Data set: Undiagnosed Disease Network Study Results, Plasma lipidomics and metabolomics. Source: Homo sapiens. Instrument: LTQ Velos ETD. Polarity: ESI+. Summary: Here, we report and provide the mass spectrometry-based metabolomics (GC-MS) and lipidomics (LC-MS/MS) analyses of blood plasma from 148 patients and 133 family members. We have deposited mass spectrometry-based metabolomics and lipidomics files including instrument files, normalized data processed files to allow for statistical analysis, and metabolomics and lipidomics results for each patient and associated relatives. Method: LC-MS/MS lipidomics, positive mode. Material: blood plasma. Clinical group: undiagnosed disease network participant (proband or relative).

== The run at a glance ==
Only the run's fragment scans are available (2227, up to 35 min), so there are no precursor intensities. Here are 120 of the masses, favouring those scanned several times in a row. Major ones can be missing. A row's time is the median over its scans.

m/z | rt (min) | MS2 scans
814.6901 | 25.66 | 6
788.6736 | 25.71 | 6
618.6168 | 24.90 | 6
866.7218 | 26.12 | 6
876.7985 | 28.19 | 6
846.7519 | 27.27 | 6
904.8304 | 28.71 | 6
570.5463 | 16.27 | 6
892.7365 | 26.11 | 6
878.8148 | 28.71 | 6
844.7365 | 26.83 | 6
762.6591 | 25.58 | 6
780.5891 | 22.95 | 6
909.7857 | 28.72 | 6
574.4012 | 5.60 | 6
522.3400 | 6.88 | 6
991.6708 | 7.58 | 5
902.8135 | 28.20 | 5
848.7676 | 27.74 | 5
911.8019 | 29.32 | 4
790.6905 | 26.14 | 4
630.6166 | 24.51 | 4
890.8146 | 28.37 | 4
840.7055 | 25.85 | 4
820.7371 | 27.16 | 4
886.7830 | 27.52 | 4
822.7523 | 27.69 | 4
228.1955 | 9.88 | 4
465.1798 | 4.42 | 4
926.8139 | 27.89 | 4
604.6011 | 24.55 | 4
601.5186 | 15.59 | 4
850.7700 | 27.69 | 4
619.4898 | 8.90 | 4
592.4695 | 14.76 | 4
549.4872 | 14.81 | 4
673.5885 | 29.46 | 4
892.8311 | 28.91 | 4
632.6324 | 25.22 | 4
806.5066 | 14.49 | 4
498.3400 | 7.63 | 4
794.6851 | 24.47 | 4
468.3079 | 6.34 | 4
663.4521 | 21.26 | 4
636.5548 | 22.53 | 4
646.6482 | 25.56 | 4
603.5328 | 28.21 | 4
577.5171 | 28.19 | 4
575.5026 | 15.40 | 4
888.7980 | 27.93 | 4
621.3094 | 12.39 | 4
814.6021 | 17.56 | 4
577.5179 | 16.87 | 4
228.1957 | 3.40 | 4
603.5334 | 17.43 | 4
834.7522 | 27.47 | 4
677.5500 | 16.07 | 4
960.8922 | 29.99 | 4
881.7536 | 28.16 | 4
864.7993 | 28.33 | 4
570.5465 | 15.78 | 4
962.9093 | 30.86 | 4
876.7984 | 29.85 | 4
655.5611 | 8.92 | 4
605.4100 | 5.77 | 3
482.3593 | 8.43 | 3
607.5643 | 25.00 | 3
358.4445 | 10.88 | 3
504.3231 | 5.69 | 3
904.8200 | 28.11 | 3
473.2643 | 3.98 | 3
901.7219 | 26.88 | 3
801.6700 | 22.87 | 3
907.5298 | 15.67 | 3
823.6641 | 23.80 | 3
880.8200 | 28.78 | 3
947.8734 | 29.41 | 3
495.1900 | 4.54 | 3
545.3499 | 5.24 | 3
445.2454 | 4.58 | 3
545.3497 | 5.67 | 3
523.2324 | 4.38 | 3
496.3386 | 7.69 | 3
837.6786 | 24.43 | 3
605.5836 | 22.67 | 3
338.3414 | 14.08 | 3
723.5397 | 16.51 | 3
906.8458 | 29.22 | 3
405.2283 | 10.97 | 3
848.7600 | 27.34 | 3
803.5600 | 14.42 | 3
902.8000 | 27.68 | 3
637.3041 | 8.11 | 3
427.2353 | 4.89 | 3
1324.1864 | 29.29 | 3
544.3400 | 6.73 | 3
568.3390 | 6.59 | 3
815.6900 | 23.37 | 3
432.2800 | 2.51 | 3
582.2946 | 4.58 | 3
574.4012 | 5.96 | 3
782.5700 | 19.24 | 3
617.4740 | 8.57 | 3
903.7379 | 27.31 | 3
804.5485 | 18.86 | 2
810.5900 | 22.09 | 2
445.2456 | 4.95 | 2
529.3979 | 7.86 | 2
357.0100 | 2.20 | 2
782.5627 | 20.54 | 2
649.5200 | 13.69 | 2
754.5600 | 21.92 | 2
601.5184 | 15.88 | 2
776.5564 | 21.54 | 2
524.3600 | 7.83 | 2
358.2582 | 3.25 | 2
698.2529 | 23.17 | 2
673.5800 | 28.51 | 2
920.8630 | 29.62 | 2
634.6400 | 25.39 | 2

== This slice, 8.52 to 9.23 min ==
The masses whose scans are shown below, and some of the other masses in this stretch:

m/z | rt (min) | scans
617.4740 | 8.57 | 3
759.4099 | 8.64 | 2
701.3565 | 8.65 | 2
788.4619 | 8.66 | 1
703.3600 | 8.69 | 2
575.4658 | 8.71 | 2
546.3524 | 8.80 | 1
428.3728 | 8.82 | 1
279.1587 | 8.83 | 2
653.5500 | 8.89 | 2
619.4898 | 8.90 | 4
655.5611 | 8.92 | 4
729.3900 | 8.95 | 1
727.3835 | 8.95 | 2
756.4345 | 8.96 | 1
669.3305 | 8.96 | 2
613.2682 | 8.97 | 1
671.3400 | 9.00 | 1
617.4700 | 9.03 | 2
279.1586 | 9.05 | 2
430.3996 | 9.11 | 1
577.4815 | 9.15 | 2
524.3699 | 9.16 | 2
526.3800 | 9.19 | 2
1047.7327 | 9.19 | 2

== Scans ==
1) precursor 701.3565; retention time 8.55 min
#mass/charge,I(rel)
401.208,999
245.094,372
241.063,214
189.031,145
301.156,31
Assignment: Assigned product ions: 401.208 C20H34O6P+, 245.094 C11H18O4P+, 241.063 C11H14O4P+, 189.031 C7H10O4P+. Ion formula probably C35H59O10P2+. Confidence 0.75.

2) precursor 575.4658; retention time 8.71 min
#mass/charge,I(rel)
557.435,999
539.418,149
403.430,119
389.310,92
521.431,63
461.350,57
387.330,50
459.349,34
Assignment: Ion formula C36H63O5+; adduct and structure open. A better scan would help confirm this. Much of the strong signal is not assigned to this ion.

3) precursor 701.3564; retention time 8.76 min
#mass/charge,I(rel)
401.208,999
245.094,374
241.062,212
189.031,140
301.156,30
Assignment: Fragments: 401.208 C20H34O6P+, 245.094 C11H18O4P+, 241.062 C11H14O4P+, 189.031 C7H10O4P+. Ion formula probably C35H59O10P2+. Confidence 0.75.

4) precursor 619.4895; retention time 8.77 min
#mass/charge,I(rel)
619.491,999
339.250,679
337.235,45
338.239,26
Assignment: Ion formula probably C36H68NaO6+. Confidence 0.61.

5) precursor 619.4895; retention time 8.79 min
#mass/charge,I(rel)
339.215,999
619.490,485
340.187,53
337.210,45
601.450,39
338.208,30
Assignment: Ion formula probably C36H68NaO6+. A better scan would help confirm this. Confidence 0.82.

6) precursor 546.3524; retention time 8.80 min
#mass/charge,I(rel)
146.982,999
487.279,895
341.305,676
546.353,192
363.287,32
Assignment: Losses from the precursor: C3H9N to 487.279. Likely the lipid LPC 18:0 (C26H54NO7P, [M+Na]+). Confidence 0.74.

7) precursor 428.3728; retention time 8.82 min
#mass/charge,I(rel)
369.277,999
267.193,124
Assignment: Ion formula probably C25H50NO4+. Much of the strong signal is not assigned to this ion.

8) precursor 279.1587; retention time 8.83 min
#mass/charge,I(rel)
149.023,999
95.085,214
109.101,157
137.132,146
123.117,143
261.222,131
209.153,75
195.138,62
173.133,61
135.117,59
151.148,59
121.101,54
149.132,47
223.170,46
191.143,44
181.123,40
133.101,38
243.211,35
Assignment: Assigned product ions: 149.023 C8H5O3+, 137.132 C10H17+, 109.101 C8H13+, 95.085 C7H11+. C16H23O4+; most likely C16H22O4 as [M+H]+. No structure assigned. Confidence 0.99. Class: Benzene and substituted derivatives.

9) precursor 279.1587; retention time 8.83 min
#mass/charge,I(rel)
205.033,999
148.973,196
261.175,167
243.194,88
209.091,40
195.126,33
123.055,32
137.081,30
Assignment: Ion formula C16H23O4+; adduct and structure open. A better scan would help confirm this. Much of the strong signal is not assigned to this ion.

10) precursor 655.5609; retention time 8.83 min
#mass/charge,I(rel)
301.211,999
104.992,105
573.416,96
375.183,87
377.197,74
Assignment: Ion formula probably C38H75N2O6+. A better scan would help confirm this. Confidence 0.74.

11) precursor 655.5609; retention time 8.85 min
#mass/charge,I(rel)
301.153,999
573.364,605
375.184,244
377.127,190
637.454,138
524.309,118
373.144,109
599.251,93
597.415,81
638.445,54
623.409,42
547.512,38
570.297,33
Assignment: Ion formula probably C38H75N2O6+. A better scan would help confirm this.

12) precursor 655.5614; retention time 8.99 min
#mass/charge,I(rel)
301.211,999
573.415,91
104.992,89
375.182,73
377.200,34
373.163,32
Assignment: Ion formula probably C38H75N2O6+. A better scan would help confirm this. Confidence 0.73.

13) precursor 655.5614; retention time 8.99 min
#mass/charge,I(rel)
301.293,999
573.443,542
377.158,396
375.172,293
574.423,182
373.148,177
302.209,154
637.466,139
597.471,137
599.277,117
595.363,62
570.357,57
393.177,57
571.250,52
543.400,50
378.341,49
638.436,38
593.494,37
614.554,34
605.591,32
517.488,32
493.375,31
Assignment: Ion formula probably C38H75N2O6+. A better scan would help confirm this.

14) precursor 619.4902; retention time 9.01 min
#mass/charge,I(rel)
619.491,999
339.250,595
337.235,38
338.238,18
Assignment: Ion formula probably C36H68NaO6+. A better scan would help confirm this. Confidence 0.81.

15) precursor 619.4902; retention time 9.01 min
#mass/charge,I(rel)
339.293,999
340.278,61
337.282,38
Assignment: Ion formula probably C36H68NaO6+. A better scan would help confirm this. Much of the strong signal is not assigned to this ion.

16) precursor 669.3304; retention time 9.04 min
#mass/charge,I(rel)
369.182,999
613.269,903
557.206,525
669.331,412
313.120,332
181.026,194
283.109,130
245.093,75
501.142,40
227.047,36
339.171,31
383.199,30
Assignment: Losses from the precursor: C4H8 to 613.269. Tentative formulas, best first: C41H46N2NaO5+, score 0.11. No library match.

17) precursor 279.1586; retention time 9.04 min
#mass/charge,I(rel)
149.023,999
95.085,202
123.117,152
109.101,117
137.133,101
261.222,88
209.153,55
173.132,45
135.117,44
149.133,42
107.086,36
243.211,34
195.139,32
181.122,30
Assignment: C16H23O4+; most likely C16H22O4 as [M+H]+. No structure assigned. Confidence 0.98. Class: Benzene and substituted derivatives.

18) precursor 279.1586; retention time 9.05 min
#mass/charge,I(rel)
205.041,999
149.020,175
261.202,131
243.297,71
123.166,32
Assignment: Ion formula C16H23O4+; adduct and structure open. A better scan would help confirm this. Much of the strong signal is not assigned to this ion.

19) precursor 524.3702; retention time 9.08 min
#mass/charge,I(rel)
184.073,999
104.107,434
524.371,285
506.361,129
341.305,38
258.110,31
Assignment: LPC 18:0, C26H54NO7P, [M+H]+; lysophosphatidylcholine by its class-specific fragments. Branching and the place of the chain on the backbone are not determined.

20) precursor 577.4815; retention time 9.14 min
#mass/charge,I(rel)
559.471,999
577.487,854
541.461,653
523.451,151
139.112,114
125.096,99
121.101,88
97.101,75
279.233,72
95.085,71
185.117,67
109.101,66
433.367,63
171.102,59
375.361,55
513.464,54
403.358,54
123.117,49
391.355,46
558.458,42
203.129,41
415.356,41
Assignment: Ion formula C36H65O5+; adduct and structure open. Confidence 0.99.

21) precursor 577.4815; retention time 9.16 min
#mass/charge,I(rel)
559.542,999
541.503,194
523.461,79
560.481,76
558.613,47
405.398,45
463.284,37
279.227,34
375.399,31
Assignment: Ion formula C36H65O5+; adduct and structure open. A better scan would help confirm this. Much of the strong signal is not assigned to this ion.

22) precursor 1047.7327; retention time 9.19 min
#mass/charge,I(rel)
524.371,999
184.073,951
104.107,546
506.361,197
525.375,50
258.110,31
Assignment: Appears at about the same time as scan 19, and together they fit one molecule, C26H54NO7P, as [M+H]+ there and [2M+H]+ here. So this ion is probably C52H109N2O14P2+.

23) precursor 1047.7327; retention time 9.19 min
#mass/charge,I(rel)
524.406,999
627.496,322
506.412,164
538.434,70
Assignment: Comes out with scan 19, and the two masses fit one molecule, C26H54NO7P, as [M+H]+ there and [2M+H]+ here. That would make the ion C52H109N2O14P2+.

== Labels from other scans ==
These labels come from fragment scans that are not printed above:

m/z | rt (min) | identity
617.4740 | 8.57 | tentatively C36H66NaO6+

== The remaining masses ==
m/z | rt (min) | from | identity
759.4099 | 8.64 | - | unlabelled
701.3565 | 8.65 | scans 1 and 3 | tentatively C35H59O10P2+
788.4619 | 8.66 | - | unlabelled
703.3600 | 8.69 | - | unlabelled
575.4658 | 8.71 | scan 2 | probably C36H63O5+ (the spectrum may be mixed)
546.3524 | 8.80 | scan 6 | likely LPC 18:0, C26H54NO7P [M+Na]+
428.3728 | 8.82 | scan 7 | tentatively C25H50NO4+ (the spectrum may be mixed)
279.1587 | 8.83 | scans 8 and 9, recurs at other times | probably C16H22O4 [M+H]+ (perhaps background, or a peak's tail)
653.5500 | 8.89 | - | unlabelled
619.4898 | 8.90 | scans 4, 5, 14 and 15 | tentatively C36H68NaO6+
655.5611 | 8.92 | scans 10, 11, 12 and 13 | tentatively C38H75N2O6+
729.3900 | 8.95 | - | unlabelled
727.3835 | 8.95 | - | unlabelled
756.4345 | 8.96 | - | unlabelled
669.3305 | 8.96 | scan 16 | unlabelled
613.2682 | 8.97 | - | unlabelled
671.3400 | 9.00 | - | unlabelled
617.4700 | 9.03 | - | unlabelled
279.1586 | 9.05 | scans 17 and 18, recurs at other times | probably C16H22O4 [M+H]+ (perhaps background, or a peak's tail)
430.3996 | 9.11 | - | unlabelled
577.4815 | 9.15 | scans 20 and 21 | C36H65O5+
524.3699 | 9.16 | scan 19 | LPC 18:0, C26H54NO7P [M+H]+
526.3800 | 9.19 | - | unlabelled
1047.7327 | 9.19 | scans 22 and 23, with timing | probably [2M+H]+ of the molecule that gives 524.3699 (LPC 18:0)

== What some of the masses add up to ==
- At 9.16 min, 2 masses probably come from one molecule, LPC 18:0 (C26H54NO7P): 524.3699 [M+H]+ and 1047.7327 [2M+H]+.